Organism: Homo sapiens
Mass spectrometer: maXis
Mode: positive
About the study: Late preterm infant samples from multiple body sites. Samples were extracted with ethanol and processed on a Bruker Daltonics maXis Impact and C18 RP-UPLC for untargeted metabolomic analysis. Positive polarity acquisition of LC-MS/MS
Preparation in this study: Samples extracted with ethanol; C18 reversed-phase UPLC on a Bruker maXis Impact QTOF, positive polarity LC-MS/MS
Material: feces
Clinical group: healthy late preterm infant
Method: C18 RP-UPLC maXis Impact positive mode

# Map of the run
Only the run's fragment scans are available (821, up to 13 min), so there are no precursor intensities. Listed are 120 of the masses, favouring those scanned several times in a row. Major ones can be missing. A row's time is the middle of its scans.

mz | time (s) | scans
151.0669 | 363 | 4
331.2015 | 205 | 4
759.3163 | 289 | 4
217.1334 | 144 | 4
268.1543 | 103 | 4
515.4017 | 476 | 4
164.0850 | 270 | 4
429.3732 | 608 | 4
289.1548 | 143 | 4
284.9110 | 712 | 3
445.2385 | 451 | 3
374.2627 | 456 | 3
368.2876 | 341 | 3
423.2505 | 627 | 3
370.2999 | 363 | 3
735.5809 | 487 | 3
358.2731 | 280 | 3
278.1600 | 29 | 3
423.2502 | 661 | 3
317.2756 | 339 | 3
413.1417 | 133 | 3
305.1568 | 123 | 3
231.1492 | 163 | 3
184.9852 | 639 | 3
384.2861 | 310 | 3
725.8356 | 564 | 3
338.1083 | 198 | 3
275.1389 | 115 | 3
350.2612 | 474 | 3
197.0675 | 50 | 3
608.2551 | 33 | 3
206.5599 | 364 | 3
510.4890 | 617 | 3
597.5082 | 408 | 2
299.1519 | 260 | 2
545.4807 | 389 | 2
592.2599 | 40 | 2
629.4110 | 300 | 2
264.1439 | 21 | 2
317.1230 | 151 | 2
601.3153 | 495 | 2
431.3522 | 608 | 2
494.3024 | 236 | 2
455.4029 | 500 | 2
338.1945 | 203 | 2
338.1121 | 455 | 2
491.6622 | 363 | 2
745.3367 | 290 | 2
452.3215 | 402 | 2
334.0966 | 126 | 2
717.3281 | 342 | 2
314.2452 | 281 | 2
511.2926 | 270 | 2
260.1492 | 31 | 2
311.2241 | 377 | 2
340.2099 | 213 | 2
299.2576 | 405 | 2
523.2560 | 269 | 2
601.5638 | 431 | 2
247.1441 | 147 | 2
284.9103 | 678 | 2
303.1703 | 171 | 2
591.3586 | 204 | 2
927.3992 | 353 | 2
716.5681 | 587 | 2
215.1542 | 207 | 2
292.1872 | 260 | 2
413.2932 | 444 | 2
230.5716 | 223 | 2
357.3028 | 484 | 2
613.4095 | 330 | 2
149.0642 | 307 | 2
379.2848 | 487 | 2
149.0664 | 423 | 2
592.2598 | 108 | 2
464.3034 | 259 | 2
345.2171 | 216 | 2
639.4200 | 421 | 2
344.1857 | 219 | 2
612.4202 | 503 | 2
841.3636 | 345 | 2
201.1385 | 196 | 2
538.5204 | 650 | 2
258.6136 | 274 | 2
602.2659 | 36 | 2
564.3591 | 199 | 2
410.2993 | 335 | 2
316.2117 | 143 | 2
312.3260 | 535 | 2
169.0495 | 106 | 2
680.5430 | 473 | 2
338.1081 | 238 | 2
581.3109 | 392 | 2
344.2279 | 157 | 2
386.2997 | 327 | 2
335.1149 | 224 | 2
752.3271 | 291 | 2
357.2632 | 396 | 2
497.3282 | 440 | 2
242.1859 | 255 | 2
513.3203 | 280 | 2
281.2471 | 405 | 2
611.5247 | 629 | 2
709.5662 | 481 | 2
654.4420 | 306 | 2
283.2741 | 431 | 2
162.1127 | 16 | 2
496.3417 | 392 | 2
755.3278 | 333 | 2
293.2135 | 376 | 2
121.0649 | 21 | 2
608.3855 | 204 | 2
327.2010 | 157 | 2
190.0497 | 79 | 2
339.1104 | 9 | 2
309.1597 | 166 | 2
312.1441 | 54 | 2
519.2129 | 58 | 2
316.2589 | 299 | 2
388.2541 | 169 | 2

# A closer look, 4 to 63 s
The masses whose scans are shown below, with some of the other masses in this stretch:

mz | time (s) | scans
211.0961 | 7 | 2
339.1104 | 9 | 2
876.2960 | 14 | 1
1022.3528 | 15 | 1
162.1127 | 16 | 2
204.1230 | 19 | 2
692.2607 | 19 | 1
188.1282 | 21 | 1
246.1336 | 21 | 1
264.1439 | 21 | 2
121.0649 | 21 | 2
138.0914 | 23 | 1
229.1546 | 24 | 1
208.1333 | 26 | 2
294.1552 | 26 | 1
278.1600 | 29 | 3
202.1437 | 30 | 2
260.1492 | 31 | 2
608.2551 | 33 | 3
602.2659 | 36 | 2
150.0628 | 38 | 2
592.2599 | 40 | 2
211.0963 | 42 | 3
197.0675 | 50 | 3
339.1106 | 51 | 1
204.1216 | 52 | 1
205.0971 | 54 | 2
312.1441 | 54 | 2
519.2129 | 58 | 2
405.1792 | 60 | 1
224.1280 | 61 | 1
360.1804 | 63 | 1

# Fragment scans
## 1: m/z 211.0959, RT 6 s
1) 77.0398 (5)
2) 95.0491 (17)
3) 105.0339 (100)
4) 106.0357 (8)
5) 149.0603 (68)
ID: Likely 2-(2-Hydroxyethoxy)ethyl benzoate, O=C(OCCOCCO)c1ccccc1 (C11H14O4, [M+H]+). Confidence 0.75. Likely class: Benzene and substituted derivatives.
Annotated peaks:
95.0491 C6H7O+ (C5H8O3 lost)
105.0339 C7H5O+ benzoyl
149.0603 C9H9O2+ (*CCOC(=O)c1ccccc1)
Structure candidates for C11H14O4 [M+H]+, most likely first:
0.75 2-(2-Hydroxyethoxy)ethyl benzoate, O=C(OCCOCCO)c1ccccc1
0.25 something else

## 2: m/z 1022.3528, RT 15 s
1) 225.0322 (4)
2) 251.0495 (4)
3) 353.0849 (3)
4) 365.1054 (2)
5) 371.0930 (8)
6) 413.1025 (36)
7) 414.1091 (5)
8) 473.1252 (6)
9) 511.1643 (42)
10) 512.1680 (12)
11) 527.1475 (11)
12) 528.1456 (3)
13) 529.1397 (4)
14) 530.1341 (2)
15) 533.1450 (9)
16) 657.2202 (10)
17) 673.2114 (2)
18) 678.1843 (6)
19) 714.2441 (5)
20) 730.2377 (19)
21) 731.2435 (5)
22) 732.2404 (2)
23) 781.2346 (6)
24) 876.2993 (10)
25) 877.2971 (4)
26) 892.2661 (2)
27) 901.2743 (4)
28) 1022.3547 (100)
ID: Ion C38H65NNaO29+, likely [M+Na]+ of C38H65NO29; structure open. Confidence 0.81.
Annotated peaks:
365.1054 C12H22NaO11+
657.2202 C24H42NaO19+
678.1843 C25H37NNaO19+
1022.3547 precursor
Structure candidates for C38H65NO29 [M+Na]+, most likely first:
0.09 Glycan LNDFH II, CC(=O)NC1C(OC2C(O)C(CO)OC(OC(C(O)CO)C(OC3OC(C)C(O)C(O)C3O)C(O)C=O)C2O)OC(CO)C(OC2OC(C)C(O)C(O)C2O)C1OC1OC(CO)C(O)C(O)C1O
0.03 CC(=O)NC1C(OC2C(O)C(CO)OC(OC3C(COC4OC(C)C(O)C(O)C4O)OC(O)C(O)C3O)C2O)OC(CO)C(O)C1OC1OC(CO)C(O)C(OC2OC(C)C(O)C(O)C2O)C1O
0.88 something else

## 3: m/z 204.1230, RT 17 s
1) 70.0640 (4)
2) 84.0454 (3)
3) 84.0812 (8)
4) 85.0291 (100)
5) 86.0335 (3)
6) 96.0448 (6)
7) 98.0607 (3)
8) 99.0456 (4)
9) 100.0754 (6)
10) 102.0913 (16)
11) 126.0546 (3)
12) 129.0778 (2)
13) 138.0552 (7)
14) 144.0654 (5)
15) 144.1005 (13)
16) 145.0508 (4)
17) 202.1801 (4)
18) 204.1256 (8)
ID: [M]+ of C9H18NO4: Acetylcarnitine, CC(=O)OC(CC(=O)O)C[N+](C)(C)C. Confidence 0.93.
Annotated peaks:
84.0812 C5H10N+ (C4H8O4 lost)
85.0291 C4H5O2+ acylcarnitine marker
96.0448 C5H6NO+
100.0754 C5H10NO+ (C4H8O3 lost)
102.0913 C5H12NO+ (C4H6O3 lost)
138.0552 C7H8NO2+
144.0654 C6H10NO3+ (C3H8O lost)
204.1256 precursor
Structure candidates for C9H18NO4 [M]+, most likely first:
0.93 Acetylcarnitine, CC(=O)OC(CC(=O)O)C[N+](C)(C)C
0.07 something else

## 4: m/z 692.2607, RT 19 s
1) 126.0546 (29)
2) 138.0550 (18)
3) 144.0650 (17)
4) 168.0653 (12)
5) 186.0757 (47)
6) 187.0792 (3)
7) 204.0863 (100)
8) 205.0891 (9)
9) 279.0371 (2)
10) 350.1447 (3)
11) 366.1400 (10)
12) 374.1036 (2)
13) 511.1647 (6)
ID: [M+H]+ of C26H45NO20; a weak lead is alpha-Galp-(1->4)-[alpha-Fucp-(1->2)]-Galp-(1->4)-GlcpNAc, CC(=O)NC1C(O)OC(CO)C(OC2OC(CO)C(OC3OC(CO)C(O)C(O)C3O)C(O)C2OC2OC(C)C(O)C(O)C2O)C1O or something close to it. Confidence 0.52. Likely class: Organooxygen compounds.
Annotated peaks:
126.0546 C6H8NO2+
138.0550 C7H8NO2+
144.0650 C6H10NO3+
168.0653 C8H10NO3+
186.0757 C8H12NO4+
204.0863 C8H14NO5+
366.1400 C14H24NO10+
511.1647 C20H31O15+ (C6H15NO5 lost)

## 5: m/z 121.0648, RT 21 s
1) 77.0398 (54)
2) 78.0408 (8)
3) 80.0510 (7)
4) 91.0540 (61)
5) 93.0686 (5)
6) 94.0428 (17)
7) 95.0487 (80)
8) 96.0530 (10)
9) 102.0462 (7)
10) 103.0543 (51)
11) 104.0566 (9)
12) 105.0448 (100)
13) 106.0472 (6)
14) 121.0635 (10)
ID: The ion is C8H9O+. A better scan would help confirm this. Confidence 0.97.
Annotated peaks:
91.0540 C7H7+ (CH2O lost)
95.0487 C6H7O+ (C2H2 lost)
103.0543 C8H7+ (H2O lost)

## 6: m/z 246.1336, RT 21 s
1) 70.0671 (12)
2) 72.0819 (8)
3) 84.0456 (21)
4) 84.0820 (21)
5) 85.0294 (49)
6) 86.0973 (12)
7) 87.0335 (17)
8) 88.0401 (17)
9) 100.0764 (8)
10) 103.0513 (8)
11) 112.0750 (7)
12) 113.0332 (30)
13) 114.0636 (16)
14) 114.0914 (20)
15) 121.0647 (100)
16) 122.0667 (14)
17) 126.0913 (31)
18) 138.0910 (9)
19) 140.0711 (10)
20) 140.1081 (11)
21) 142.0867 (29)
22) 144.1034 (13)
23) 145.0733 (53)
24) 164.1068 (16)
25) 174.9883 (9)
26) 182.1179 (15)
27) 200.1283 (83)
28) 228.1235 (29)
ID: Lipid: CAR 4:1;O (C11H19NO5, [M+H]+). Only the carbons, unsaturation and extra oxygens of the chain are known.
Annotated peaks:
85.0294 C4H5O2+ (C7H15NO3 lost)
86.0973 C5H12N+ (C6H8O5 lost)
88.0401 C3H6NO2+ (C8H14O3 lost)
100.0764 C5H10NO+ (C6H10O4 lost)
112.0750 C6H10NO+ (C5H10O4 lost)
114.0914 C6H12NO+ (C5H8O4 lost)
121.0647 C8H9O+
126.0913 C7H12NO+ (C4H8O4 lost)
138.0910 C8H12NO+ (C3H8O4 lost)
140.0711 C7H10NO2+ (C4H10O3 lost)
140.1081 C8H14NO+ (C3H6O4 lost)
142.0867 C7H12NO2+ (C4H8O3 lost)
164.1068 C10H14NO+
182.1179 C10H16NO2+ (CH2O2 + H2O lost)
200.1283 C10H18NO3+ (CH2O2 lost)
228.1235 C11H18NO4+ (H2O lost)

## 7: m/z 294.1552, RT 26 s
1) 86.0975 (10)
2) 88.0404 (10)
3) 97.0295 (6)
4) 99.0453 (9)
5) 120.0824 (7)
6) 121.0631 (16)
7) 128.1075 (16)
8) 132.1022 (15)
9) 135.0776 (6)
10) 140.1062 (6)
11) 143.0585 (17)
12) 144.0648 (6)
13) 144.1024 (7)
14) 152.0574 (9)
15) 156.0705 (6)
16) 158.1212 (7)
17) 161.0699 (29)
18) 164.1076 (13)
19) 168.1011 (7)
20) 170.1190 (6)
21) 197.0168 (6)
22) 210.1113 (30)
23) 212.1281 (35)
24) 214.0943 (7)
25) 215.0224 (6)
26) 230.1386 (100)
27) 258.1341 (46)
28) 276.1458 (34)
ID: Ion C12H24NO7+, likely [M+H]+ of C12H23NO7; structure open. Confidence 0.96. Likely class: Carboxylic acids and derivatives.
Annotated peaks:
88.0404 C3H6NO2+
128.1075 C7H14NO+ (C5H10O6 lost)
132.1022 C6H14NO2+ (C6H10O5 lost)
140.1062 C8H14NO+ (C4H10O6 lost)
144.1024 C7H14NO2+ (C5H10O5 lost)
164.1076 C10H14NO+
168.1011 C9H14NO2+
212.1281 C11H18NO3+
230.1386 C11H20NO4+ (CH2O2 + H2O lost)
258.1341 C12H20NO5+ (2 H2O lost)
276.1458 C12H22NO6+ (H2O lost)

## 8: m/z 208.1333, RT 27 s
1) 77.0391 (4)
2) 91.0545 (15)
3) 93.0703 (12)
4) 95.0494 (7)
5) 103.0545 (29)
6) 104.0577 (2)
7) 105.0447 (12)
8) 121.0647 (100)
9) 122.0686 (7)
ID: The ion is C12H18NO2+. Confidence 1.00.
Annotated peaks:
77.0391 C6H5+ (C6H13NO2 lost)
91.0545 C7H7+ (C5H11NO2 lost)
93.0703 C7H9+ (C5H9NO2 lost)
95.0494 C6H7O+ (C6H11NO lost)
103.0545 C8H7+ (C4H11NO2 lost)
121.0647 C8H9O+ (C4H9NO lost)

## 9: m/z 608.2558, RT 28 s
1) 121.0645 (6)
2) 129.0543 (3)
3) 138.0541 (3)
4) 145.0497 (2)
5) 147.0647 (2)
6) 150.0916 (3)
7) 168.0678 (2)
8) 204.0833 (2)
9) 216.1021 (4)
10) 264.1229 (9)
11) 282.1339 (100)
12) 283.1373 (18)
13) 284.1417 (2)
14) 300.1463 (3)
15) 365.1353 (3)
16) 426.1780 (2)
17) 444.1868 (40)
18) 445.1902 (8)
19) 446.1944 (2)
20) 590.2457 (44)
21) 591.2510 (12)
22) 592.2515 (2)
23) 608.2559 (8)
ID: Ion C26H42NO15+, likely [M+H]+ of C26H41NO15; structure open. Confidence 0.95.
Annotated peaks:
121.0645 C8H9O+
264.1229 C14H18NO4+
282.1339 C14H20NO5+
444.1868 C20H30NO10+ (C6H12O5 lost)
590.2457 C26H40NO14+ (H2O lost)
608.2559 precursor

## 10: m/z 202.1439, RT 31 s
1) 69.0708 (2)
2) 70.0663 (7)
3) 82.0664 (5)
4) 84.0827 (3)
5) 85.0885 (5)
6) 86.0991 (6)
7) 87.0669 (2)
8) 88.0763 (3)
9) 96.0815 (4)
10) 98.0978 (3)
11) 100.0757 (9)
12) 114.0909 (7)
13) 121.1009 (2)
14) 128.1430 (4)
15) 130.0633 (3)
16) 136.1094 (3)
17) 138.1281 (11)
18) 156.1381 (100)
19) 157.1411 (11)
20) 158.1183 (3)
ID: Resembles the [M+H]+ spectrum of a known compound (CC(C)CC(NCCCCCC(=O)O)C(=O)O, m/z 246.1700); the precursor differs by -C2H4O. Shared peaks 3, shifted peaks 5. Formula C10H19NO3, [M+H]+. Treat the relationship as a lead only.
Annotated peaks:
69.0708 C5H9+ (C5H11NO3 lost)
88.0763 C4H10NO+ (C6H10O2 lost)
96.0815 C6H10N+ (C4H10O3 lost)
114.0909 C6H12NO+ (C4H8O2 lost)
138.1281 C9H16N+ (CH2O2 + H2O lost)
156.1381 C9H18NO+ (CH2O2 lost)

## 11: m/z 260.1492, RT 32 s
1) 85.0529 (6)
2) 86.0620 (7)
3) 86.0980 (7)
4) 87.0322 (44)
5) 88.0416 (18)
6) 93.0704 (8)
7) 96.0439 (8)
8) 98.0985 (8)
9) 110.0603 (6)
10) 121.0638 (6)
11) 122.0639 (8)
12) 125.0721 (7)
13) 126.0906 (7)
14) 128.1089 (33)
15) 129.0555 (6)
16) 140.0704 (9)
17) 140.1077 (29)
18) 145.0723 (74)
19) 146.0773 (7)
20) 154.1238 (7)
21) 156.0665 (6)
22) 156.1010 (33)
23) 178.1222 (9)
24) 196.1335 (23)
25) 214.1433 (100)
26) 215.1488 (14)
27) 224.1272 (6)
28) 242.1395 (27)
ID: The ion is C12H22NO5+. Confidence 1.00.
Annotated peaks:
93.0704 C7H9+ (C5H13NO5 lost)
96.0439 C5H6NO+ (C7H16O4 lost)
110.0603 C6H8NO+ (C6H14O4 lost)
126.0906 C7H12NO+ (C5H10O4 lost)
129.0555 C6H9O3+ (C6H13NO2 lost)
140.0704 C7H10NO2+ (C5H12O3 lost)
140.1077 C8H14NO+ (C4H8O4 lost)
156.0665 C7H10NO3+ (C5H12O2 lost)
178.1222 C11H16NO+
196.1335 C11H18NO2+ (CH2O2 + H2O lost)
214.1433 C11H20NO3+ (CH2O2 lost)
224.1272 C12H18NO3+ (2 H2O lost)
242.1395 C12H20NO4+ (H2O lost)

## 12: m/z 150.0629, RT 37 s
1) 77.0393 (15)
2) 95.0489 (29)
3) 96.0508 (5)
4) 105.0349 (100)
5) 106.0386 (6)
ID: The ion is C9H9O2+. The selected precursor is its M+1 isotope peak.

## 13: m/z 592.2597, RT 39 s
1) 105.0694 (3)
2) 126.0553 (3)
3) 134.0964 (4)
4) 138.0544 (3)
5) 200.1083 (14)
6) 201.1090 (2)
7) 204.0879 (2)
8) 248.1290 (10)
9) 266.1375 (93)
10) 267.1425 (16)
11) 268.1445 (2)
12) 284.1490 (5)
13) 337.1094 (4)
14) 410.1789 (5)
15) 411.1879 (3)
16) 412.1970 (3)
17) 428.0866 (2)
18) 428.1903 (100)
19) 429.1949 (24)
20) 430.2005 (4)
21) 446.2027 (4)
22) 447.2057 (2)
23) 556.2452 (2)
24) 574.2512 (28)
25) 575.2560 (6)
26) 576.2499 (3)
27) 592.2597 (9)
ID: Ion C26H42NO14+, likely [M+H]+ of C26H41NO14; structure open. Confidence 0.98. Likely class: Organooxygen compounds.
Annotated peaks:
200.1083 C13H14NO+
248.1290 C14H18NO3+
266.1375 C14H20NO4+
284.1490 C14H22NO5+
428.1903 C20H30NO9+ (C6H12O5 lost)
446.2027 C20H32NO10+ (C6H10O4 lost)
574.2512 C26H40NO13+ (H2O lost)
592.2597 precursor

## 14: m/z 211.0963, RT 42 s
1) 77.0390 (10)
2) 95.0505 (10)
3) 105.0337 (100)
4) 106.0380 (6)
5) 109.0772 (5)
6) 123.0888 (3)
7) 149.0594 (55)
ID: Likely 2-(2-Hydroxyethoxy)ethyl benzoate, O=C(OCCOCCO)c1ccccc1 (C11H14O4, [M+H]+). Confidence 0.74. Likely class: Benzene and substituted derivatives.
Annotated peaks:
77.0390 C6H5+ phenyl
105.0337 C7H5O+ benzoyl
149.0594 C9H9O2+ (*CCOC(=O)c1ccccc1)
Structure candidates for C11H14O4 [M+H]+, most likely first:
0.74 2-(2-Hydroxyethoxy)ethyl benzoate, O=C(OCCOCCO)c1ccccc1
0.26 something else

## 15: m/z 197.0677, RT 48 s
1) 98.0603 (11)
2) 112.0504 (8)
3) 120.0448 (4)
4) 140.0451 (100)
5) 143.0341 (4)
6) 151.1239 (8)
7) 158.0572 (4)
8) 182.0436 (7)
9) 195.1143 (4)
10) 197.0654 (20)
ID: Tentatively 1,7-dimethyluric acid, Cn1c(=O)[nH]c2[nH]c(=O)n(C)c2c1=O (C7H8N4O3, [M+H]+). Confidence 0.57.
Annotated peaks:
98.0603 C5H8NO+ (C2HN3O2 lost)
112.0504 C4H6N3O+ (C3H3NO2 lost)
140.0451 C5H6N3O2+ (C2H3NO lost)
197.0654 precursor
Structure candidates for C7H8N4O3 [M+H]+, most likely first:
0.57 1,7-dimethyluric acid, Cn1c(=O)[nH]c2[nH]c(=O)n(C)c2c1=O
0.03 6,8-dihydroxy-3,7-dimethylpurin-2-one, Cn1c(=O)[nH]c(=O)c2c1[nH]c(=O)n2C
0.40 something else

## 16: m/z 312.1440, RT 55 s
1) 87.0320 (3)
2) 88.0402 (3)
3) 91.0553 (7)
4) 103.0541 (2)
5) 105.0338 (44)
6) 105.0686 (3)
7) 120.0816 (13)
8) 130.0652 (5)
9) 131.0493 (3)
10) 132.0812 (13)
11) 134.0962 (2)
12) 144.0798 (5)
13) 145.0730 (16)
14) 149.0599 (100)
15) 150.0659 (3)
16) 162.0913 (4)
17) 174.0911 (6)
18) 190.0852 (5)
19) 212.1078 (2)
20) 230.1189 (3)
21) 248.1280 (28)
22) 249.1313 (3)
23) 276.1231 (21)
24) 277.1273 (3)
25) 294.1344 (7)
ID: Ion C15H22NO6+, likely [M+H]+ of C15H21NO6; structure open. Confidence 0.90.
Annotated peaks:
91.0553 C7H7+
105.0338 C7H5O+
120.0816 C8H10N+ (C7H12O6 lost)
130.0652 C9H8N+ (C6H14O6 lost)
132.0812 C9H10N+ (C6H12O6 lost)
149.0599 C9H9O2+ (C6H13NO4 lost)
162.0913 C10H12NO+ (C5H10O5 lost)
174.0911 C11H12NO+ (C4H10O5 lost)
248.1280 C14H18NO3+ (CH2O2 + H2O lost)
276.1231 C15H18NO4+ (2 H2O lost)
294.1344 C15H20NO5+ (H2O lost)

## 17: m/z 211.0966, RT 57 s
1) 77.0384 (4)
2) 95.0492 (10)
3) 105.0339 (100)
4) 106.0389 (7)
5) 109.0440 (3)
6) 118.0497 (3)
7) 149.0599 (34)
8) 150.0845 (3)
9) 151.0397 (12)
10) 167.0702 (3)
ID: Likely 2-(2-Hydroxyethoxy)ethyl benzoate, O=C(OCCOCCO)c1ccccc1 (C11H14O4, [M+H]+). Confidence 0.73.
Annotated peaks:
95.0492 C6H7O+ (C5H8O3 lost)
105.0339 C7H5O+ benzoyl
149.0599 C9H9O2+ (*CCOC(=O)c1ccccc1)
151.0397 C8H7O3+ (C3H8O lost)
Structure candidates for C11H14O4 [M+H]+, most likely first:
0.73 2-(2-Hydroxyethoxy)ethyl benzoate, O=C(OCCOCCO)c1ccccc1
0.27 something else

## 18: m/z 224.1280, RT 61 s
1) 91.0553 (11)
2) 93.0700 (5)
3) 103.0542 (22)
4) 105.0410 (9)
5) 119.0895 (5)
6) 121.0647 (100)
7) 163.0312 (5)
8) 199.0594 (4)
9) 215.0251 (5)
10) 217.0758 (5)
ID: Best ion formula, uncertain: C12H18NO3+. This spectrum alone may not be enough to confirm it. Confidence 0.80.
Annotated peaks:
93.0700 C7H9+ (C5H9NO3 lost)
103.0542 C8H7+ (C4H11NO3 lost)
121.0647 C8H9O+ (C4H9NO2 lost)

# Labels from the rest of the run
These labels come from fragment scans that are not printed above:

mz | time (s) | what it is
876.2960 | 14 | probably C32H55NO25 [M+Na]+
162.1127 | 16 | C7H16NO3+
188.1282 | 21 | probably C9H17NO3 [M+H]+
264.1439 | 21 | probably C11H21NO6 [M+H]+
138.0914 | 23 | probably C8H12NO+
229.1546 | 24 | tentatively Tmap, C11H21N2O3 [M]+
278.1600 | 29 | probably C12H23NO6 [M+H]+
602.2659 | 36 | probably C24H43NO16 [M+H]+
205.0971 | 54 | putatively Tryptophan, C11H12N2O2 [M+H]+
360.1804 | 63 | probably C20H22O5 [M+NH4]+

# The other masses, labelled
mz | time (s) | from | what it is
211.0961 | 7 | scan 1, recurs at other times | likely 2-(2-Hydroxyethoxy)ethyl benzoate, C11H14O4 [M+H]+, usually a lab contaminant (perhaps background, or a peak's tail)
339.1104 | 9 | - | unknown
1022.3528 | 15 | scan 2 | probably C38H65NO29 [M+Na]+
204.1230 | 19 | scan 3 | Acetylcarnitine, C9H18NO4 [M]+
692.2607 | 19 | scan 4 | tentatively alpha-Galp-(1->4)-[alpha-Fucp-(1->2)]-Galp-(1->4)-GlcpNAc or an isomer, C26H45NO20 [M+H]+
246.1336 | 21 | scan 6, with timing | CAR 4:1;O, C11H19NO5 [M+H]+, though it may just be [M+H-H2O]+ of the molecule that gives 264.1439 (C11H21NO6)
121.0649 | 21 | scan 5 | probably C8H9O+
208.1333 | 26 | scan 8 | C12H18NO2+
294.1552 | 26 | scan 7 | probably C12H23NO7 [M+H]+
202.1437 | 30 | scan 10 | probably C10H19NO3 [M+H]+
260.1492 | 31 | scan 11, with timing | probably [M+H-H2O]+ of the molecule that gives 278.1600 (C12H23NO6)
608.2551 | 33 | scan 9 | probably C26H41NO15 [M+H]+
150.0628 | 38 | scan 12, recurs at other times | perhaps an isotope peak of C9H9O2+ (perhaps background, or a peak's tail)
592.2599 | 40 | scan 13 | probably C26H41NO14 [M+H]+
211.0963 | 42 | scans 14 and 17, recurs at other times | likely 2-(2-Hydroxyethoxy)ethyl benzoate, C11H14O4 [M+H]+, usually a lab contaminant (perhaps background, or a peak's tail)
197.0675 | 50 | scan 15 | tentatively 1,7-dimethyluric acid, C7H8N4O3 [M+H]+
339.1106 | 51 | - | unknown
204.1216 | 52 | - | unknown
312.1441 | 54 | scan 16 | probably C15H21NO6 [M+H]+
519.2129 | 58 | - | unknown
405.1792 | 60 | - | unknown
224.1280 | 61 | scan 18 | tentatively C12H18NO3+

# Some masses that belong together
- At 29 s, 2 masses probably come from one molecule, C12H23NO6: 278.1600 [M+H]+ and 260.1492 [M+H-H2O]+.